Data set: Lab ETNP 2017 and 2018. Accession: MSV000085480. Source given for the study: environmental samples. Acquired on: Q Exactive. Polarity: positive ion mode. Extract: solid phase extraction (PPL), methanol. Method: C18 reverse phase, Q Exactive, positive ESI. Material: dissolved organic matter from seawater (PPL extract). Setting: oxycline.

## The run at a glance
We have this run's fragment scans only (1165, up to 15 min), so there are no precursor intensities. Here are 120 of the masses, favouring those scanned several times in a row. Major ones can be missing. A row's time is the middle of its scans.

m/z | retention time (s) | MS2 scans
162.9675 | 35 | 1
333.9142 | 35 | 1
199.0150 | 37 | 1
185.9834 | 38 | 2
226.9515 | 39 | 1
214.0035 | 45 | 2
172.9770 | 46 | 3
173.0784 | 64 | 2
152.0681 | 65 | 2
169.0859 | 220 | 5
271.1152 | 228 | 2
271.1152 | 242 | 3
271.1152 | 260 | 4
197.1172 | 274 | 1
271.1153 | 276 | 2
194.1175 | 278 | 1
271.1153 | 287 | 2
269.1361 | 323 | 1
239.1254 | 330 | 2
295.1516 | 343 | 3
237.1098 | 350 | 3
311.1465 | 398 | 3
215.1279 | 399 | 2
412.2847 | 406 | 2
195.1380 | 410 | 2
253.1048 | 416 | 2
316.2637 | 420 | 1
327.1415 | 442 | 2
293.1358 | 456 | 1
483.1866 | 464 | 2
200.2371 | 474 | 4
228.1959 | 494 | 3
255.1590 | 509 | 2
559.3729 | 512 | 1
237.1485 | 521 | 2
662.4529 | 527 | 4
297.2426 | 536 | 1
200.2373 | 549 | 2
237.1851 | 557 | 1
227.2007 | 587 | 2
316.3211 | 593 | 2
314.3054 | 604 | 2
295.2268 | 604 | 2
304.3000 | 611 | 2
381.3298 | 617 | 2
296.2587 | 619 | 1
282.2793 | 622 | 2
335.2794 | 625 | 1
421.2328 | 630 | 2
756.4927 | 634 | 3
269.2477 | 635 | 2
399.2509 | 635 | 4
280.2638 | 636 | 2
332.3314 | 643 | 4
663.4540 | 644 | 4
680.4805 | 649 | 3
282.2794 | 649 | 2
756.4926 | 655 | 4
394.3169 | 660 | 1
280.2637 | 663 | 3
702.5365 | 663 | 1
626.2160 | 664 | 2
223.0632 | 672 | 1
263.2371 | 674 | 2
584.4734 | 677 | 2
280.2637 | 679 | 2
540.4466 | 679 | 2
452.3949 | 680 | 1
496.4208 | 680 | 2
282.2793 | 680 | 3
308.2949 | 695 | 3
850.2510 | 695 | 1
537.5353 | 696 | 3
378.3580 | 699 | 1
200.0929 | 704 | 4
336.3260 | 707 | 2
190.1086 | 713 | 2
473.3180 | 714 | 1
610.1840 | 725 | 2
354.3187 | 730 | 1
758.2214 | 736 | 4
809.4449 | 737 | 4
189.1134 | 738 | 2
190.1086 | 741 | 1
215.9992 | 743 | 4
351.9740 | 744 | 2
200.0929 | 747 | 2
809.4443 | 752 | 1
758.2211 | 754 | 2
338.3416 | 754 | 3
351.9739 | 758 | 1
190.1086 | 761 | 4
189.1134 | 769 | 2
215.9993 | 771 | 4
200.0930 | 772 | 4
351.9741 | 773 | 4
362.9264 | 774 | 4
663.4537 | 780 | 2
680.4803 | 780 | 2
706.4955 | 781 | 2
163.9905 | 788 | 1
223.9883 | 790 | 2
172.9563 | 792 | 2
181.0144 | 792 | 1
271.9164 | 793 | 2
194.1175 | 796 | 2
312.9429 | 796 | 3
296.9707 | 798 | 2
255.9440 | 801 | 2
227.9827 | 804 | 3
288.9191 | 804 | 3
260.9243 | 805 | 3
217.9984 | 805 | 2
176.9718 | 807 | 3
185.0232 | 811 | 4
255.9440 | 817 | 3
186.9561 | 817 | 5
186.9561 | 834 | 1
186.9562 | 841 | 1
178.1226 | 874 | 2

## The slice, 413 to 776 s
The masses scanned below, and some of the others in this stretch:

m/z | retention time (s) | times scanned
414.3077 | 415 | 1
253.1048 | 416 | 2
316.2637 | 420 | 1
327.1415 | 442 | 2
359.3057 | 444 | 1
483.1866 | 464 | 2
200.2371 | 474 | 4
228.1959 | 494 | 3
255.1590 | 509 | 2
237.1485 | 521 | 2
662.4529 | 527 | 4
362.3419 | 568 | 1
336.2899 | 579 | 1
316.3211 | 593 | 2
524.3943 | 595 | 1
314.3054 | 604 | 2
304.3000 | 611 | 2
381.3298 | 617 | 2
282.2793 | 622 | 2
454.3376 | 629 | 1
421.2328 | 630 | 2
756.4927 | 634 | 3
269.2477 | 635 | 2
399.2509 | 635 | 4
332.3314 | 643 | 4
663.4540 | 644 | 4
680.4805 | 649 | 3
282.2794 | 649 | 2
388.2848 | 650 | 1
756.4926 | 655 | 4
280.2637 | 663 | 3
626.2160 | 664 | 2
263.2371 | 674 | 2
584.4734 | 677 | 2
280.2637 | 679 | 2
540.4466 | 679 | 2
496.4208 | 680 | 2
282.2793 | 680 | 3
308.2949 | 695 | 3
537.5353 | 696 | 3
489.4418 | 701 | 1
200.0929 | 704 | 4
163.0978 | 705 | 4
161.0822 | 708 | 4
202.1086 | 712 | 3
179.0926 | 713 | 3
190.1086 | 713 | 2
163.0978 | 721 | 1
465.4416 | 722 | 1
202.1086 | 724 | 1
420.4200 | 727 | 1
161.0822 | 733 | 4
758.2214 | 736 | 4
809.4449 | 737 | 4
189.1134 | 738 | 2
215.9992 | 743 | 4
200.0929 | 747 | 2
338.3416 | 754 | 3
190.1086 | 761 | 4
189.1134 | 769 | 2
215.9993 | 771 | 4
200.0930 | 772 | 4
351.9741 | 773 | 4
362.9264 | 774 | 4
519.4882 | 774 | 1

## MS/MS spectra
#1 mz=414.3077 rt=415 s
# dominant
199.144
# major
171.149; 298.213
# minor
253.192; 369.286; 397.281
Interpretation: Composition C20H40N5O4+; not identified further. Estimated probability 0.99.
Peaks:
- 397.281 = C20H37N4O4+ (NH3 lost)
- 369.286 = C19H37N4O3+ (CH3NO lost)
- 298.213 = C15H28N3O3+
- 253.192 = C14H25N2O2+
- 199.144 = C10H19N2O2+
- 171.149 = C9H19N2O+

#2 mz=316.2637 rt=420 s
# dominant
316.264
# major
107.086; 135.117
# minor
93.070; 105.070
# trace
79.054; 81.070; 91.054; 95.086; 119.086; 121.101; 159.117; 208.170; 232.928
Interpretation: Composition C21H34NO+; not identified further. Estimated probability 0.99.
Peaks:
- 316.264 = precursor
- 208.170 = C13H22NO+
- 159.117 = C12H15+
- 135.117 = C10H15+
- 121.101 = C9H13+
- 119.086 = C9H11+
- 107.086 = C8H11+
- 105.070 = C8H9+
- 95.086 = C7H11+
- 93.070 = C7H9+
- 91.054 = C7H7+
- 81.070 = C6H9+
- 79.054 = C6H7+

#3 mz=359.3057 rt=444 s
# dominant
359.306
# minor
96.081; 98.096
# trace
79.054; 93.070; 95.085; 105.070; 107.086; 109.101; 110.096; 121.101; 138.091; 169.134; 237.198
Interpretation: Formula C23H38N2O ([M+H]+), rings plus double bonds: 6. No structure assigned.
Peaks:
- 359.306 = precursor
- 169.134 = C9H17N2O+
- 138.091 = C8H12NO+
- 121.101 = C9H13+
- 110.096 = C7H12N+
- 109.101 = C8H13+
- 107.086 = C8H11+
- 105.070 = C8H9+
- 98.096 = C6H12N+
- 96.081 = C6H10N+
- 95.085 = C7H11+
- 93.070 = C7H9+
- 79.054 = C6H7+

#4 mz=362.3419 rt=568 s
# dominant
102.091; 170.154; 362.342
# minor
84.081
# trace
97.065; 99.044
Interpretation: Best ion formula, uncertain: C24H44NO+. Estimated probability 0.68.
Peaks:
- 362.342 = precursor
- 170.154 = C10H20NO+

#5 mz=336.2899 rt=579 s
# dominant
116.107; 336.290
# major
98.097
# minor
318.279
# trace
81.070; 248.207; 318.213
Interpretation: Ion C21H38NO2+, likely [M+H]+ of C21H37NO2; structure open. Estimated probability 0.97.
Peaks:
- 336.290 = precursor
- 318.279 = C21H36NO+ (H2O lost)
- 116.107 = C6H14NO+
- 98.097 = C6H12N+

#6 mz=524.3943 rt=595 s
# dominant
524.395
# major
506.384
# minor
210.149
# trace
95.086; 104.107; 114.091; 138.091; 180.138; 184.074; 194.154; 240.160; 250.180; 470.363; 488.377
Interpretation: Composition C30H54NO6+; not identified further. Estimated probability 0.99.
Peaks:
- 524.395 = precursor
- 506.384 = C30H52NO5+ (H2O lost)
- 470.363 = C30H48NO3+ (3 H2O lost)
- 240.160 = C13H22NO3+
- 210.149 = C12H20NO2+
- 194.154 = C12H20NO+
- 180.138 = C11H18NO+
- 138.091 = C8H12NO+
- 104.107 = C5H14NO+

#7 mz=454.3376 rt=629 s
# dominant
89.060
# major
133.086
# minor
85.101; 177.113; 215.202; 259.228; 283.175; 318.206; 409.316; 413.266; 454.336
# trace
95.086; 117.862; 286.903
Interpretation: Ion C22H48NO8+, likely [M+NH4]+ of C22H44O8; structure open. Estimated probability 0.95.
Peaks:
- 454.336 = precursor
- 409.316 = C21H45O7+ (CH3NO lost)
- 283.175 = C12H27O7+
- 177.113 = C8H17O4+
- 133.086 = C6H13O3+
- 95.086 = C7H11+
- 89.060 = C4H9O2+
- 85.101 = C6H13+
Possible structures for C22H44O8 [M+NH4]+ (probability):
- CCCCCCCCCOCCOCCOCCOCCOCCOCCOC=O (in silico): 14%
- something else: 86%

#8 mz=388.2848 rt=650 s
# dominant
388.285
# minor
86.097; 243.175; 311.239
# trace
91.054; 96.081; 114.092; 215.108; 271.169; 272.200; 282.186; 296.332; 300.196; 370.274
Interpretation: Composition C24H38NO3+; not identified further. Estimated probability 0.91.
Peaks:
- 388.285 = precursor
- 370.274 = C24H36NO2+ (H2O lost)
- 300.196 = C19H26NO2+ (C5H12O lost)
- 271.169 = C18H23O2+
- 243.175 = C17H23O+
- 114.092 = C6H12NO+
- 96.081 = C6H10N+
- 91.054 = C7H7+
- 86.097 = C5H12N+
Possible structures (probability):
- C#CC1(C)CCC=CC1C=C(C)C=CC(C)C(O)C(C)C(O)C(C)NC(C)=O as [M+H]+: 5%
- CCCCC(O)C12CC(=O)CC(Cc3ccccc3)(CN(CC(C)C)C1)C2O as [M+H]+: 5%
- COC1CC(=O)C23C(=O)NC(CC(C)C)C2C(C)C(C)=CC3CC(C)CCC1O as [M+H-H2O]+ (in silico): 4%
- something else: 86%

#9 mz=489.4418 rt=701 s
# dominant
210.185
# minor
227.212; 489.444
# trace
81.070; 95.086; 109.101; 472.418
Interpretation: Ion C31H57N2O2+, likely [M+H]+ of C31H56N2O2; structure open. Estimated probability 0.71.
Peaks:
- 489.444 = precursor
- 227.212 = C13H27N2O+
- 210.185 = C13H24NO+

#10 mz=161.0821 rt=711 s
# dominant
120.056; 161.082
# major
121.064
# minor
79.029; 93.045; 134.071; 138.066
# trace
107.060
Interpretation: Composition C8H9N4+; not identified further. Estimated probability 1.00.
Peaks:
- 161.082 = precursor
- 134.071 = C7H8N3+ (HCN lost)
- 121.064 = C6H7N3+•
- 120.056 = C6H6N3+ (C2H3N lost)
- 93.045 = C5H5N2+ (C3H4N2 lost)
- 79.029 = C4H3N2+ (C4H6N2 lost)

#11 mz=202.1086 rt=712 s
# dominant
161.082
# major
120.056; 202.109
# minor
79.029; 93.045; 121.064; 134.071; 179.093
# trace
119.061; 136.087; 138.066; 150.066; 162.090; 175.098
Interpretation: Composition C10H12N5+; not identified further. Estimated probability 0.99.
Peaks:
- 202.109 = precursor
- 175.098 = C9H11N4+ (HCN lost)
- 161.082 = C8H9N4+ (C2H3N lost)
- 134.071 = C7H8N3+ (C3H4N2 lost)
- 120.056 = C6H6N3+ (C4H6N2 lost)
- 93.045 = C5H5N2+
- 79.029 = C4H3N2+

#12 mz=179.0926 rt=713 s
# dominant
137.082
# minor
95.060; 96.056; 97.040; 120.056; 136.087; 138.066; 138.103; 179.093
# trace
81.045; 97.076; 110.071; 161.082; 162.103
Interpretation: Composition C8H11N4O+; not identified further. Estimated probability 0.96.
Peaks:
- 179.093 = precursor
- 161.082 = C8H9N4+ (H2O lost)
- 138.066 = C6H8N3O+ (C2H3N lost)
- 137.082 = C6H9N4+ (C2H2O lost)
- 136.087 = C7H10N3+ (HNCO lost)
- 120.056 = C6H6N3+ (C2H5NO lost)
- 110.071 = C5H8N3+ (C3H3NO lost)
- 97.076 = C5H9N2+ (C3H2N2O lost)
- 97.040 = C4H5N2O+ (C4H6N2 lost)
- 96.056 = C4H6N3+ (C4H5NO lost)
- 95.060 = C5H7N2+ (C3H4N2O lost)

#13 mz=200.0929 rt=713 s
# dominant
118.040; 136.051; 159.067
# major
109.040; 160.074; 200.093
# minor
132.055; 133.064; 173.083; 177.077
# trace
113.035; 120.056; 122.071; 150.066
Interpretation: Composition C10H10N5+; not identified further. Estimated probability 0.93.
Peaks:
- 200.093 = precursor
- 173.083 = C9H9N4+ (HCN lost)
- 160.074 = C8H8N4+•
- 159.067 = C8H7N4+ (C2H3N lost)
- 133.064 = C7H7N3+•
- 132.055 = C7H6N3+ (C3H4N2 lost)
- 118.040 = C6H4N3+ (C4H6N2 lost)

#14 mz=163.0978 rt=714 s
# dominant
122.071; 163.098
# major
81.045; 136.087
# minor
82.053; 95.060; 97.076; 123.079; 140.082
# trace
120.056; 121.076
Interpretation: Composition C8H11N4+; not identified further. Estimated probability 1.00.
Peaks:
- 163.098 = precursor
- 136.087 = C7H10N3+ (HCN lost)
- 123.079 = C6H9N3+•
- 122.071 = C6H8N3+ (C2H3N lost)
- 97.076 = C5H9N2+ (C3H2N2 lost)
- 95.060 = C5H7N2+ (C3H4N2 lost)
- 81.045 = C4H5N2+ (C4H6N2 lost)

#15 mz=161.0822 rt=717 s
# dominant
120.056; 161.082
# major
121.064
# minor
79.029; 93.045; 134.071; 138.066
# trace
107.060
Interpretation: Composition C8H9N4+; not identified further. Estimated probability 1.00.
Peaks:
- 161.082 = precursor
- 134.071 = C7H8N3+ (HCN lost)
- 121.064 = C6H7N3+•
- 120.056 = C6H6N3+ (C2H3N lost)
- 93.045 = C5H5N2+ (C3H4N2 lost)
- 79.029 = C4H3N2+ (C4H6N2 lost)

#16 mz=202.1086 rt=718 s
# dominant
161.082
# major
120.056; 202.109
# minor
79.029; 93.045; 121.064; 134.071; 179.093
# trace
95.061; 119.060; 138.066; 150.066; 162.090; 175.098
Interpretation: Composition C10H12N5+; not identified further. Estimated probability 0.99.
Peaks:
- 202.109 = precursor
- 175.098 = C9H11N4+ (HCN lost)
- 161.082 = C8H9N4+ (C2H3N lost)
- 134.071 = C7H8N3+ (C3H4N2 lost)
- 120.056 = C6H6N3+ (C4H6N2 lost)
- 93.045 = C5H5N2+
- 79.029 = C4H3N2+

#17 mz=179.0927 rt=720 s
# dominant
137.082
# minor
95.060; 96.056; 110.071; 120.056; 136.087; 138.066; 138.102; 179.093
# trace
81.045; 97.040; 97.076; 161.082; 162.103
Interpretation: Composition C8H11N4O+; not identified further. Estimated probability 1.00.
Peaks:
- 179.093 = precursor
- 161.082 = C8H9N4+ (H2O lost)
- 138.066 = C6H8N3O+ (C2H3N lost)
- 137.082 = C6H9N4+ (C2H2O lost)
- 136.087 = C7H10N3+ (HNCO lost)
- 120.056 = C6H6N3+ (C2H5NO lost)
- 110.071 = C5H8N3+ (C3H3NO lost)
- 97.076 = C5H9N2+ (C3H2N2O lost)
- 97.040 = C4H5N2O+ (C4H6N2 lost)
- 96.056 = C4H6N3+ (C4H5NO lost)
- 95.060 = C5H7N2+ (C3H4N2O lost)

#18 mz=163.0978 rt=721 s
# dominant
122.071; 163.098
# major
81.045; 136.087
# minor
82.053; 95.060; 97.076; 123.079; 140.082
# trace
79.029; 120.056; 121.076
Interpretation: Composition C8H11N4+; not identified further. Estimated probability 1.00.
Peaks:
- 163.098 = precursor
- 136.087 = C7H10N3+ (HCN lost)
- 123.079 = C6H9N3+•
- 122.071 = C6H8N3+ (C2H3N lost)
- 97.076 = C5H9N2+ (C3H2N2 lost)
- 95.060 = C5H7N2+ (C3H4N2 lost)
- 81.045 = C4H5N2+ (C4H6N2 lost)

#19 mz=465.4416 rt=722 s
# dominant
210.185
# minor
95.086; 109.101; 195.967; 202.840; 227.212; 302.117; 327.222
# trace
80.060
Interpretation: Composition C29H57N2O2+; not identified further. Estimated probability 0.96.
Peaks:
- 227.212 = C13H27N2O+
- 210.185 = C13H24NO+
- 109.101 = C8H13+
- 95.086 = C7H11+

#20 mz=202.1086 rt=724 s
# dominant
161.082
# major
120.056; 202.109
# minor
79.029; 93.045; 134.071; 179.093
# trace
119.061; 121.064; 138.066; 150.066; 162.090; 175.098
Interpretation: Composition C10H12N5+; not identified further. Estimated probability 0.99.
Peaks:
- 202.109 = precursor
- 161.082 = C8H9N4+ (C2H3N lost)
- 134.071 = C7H8N3+ (C3H4N2 lost)
- 120.056 = C6H6N3+ (C4H6N2 lost)
- 93.045 = C5H5N2+
- 79.029 = C4H3N2+

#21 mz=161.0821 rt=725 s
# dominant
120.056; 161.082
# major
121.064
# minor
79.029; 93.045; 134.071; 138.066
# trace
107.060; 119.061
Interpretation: Composition C8H9N4+; not identified further. Estimated probability 1.00.
Peaks:
- 161.082 = precursor
- 134.071 = C7H8N3+ (HCN lost)
- 121.064 = C6H7N3+•
- 120.056 = C6H6N3+ (C2H3N lost)
- 93.045 = C5H5N2+ (C3H4N2 lost)
- 79.029 = C4H3N2+ (C4H6N2 lost)

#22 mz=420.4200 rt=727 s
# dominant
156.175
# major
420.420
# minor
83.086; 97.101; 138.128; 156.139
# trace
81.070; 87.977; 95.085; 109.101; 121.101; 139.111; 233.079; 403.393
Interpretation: Composition C28H54NO+; not identified further. Estimated probability 0.94.
Peaks:
- 420.420 = precursor
- 156.175 = C10H22N+
- 156.139 = C9H18NO+
- 138.128 = C9H16N+
- 97.101 = C7H13+
- 95.085 = C7H11+
- 83.086 = C6H11+

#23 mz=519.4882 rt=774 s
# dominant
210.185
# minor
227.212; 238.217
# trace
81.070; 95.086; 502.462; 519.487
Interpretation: Composition C33H63N2O2+; not identified further. Estimated probability 0.97.
Peaks:
- 519.487 = precursor
- 238.217 = C15H28NO+
- 227.212 = C13H27N2O+
- 210.185 = C13H24NO+

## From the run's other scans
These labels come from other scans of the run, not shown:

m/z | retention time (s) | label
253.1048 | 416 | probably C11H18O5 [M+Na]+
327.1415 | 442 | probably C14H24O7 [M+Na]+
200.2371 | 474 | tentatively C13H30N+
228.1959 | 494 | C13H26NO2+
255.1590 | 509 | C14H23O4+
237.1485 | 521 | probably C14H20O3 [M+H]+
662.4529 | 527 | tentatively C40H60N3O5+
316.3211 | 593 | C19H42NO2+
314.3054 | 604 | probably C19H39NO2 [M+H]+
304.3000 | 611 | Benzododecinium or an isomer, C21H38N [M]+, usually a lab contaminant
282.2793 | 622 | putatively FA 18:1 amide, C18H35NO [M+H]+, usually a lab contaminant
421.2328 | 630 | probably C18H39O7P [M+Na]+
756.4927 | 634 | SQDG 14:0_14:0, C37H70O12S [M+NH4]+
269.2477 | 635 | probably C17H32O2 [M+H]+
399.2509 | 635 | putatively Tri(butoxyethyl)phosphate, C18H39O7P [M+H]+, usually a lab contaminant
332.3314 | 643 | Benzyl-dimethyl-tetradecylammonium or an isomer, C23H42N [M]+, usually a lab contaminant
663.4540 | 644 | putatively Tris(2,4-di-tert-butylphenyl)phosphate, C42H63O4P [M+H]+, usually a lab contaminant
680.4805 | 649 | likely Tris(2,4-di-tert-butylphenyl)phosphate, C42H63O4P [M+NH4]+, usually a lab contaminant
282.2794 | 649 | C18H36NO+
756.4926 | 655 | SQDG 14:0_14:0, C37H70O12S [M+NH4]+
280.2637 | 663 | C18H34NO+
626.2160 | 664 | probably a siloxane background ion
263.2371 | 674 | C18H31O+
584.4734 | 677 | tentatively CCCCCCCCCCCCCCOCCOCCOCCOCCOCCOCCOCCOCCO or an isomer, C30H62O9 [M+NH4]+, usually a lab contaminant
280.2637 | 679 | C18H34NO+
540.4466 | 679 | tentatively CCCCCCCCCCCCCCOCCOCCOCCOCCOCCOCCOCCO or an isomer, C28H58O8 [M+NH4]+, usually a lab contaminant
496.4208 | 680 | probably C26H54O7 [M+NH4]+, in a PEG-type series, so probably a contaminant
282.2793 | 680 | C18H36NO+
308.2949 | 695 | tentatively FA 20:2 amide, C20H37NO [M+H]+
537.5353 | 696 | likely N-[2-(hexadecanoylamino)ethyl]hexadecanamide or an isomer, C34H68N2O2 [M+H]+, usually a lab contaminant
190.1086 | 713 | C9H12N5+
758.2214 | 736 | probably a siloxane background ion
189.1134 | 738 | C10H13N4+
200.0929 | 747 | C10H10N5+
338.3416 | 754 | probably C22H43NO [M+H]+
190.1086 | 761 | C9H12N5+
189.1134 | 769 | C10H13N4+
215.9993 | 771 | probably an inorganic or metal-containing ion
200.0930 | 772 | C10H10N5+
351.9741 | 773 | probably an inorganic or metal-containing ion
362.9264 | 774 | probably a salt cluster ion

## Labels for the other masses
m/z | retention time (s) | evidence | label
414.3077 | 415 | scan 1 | C20H40N5O4+
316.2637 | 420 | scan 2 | C21H34NO+
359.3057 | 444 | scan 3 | probably C23H38N2O [M+H]+
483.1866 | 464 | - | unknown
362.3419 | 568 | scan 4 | tentatively C24H44NO+
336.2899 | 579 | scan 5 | probably C21H37NO2 [M+H]+
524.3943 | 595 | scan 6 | C30H54NO6+
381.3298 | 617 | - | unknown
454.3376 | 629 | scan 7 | probably C22H44O8 [M+NH4]+
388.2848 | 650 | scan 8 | C24H38NO3+
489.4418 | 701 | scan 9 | probably C31H56N2O2 [M+H]+
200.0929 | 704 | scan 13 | C10H10N5+
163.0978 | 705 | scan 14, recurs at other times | C8H11N4+ (perhaps background, or a peak's tail)
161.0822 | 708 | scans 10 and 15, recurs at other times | C8H9N4+ (perhaps background, or a peak's tail)
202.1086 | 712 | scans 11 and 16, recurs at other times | C10H12N5+ (perhaps background, or a peak's tail)
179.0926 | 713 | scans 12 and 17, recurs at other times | C8H11N4O+ (perhaps background, or a peak's tail)
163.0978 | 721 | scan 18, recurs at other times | C8H11N4+ (perhaps background, or a peak's tail)
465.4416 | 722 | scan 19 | C29H57N2O2+
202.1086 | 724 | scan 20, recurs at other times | C10H12N5+ (perhaps background, or a peak's tail)
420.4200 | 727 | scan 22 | C28H54NO+
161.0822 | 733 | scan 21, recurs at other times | C8H9N4+ (perhaps background, or a peak's tail)
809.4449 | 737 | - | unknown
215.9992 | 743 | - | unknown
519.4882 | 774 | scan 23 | C33H63N2O2+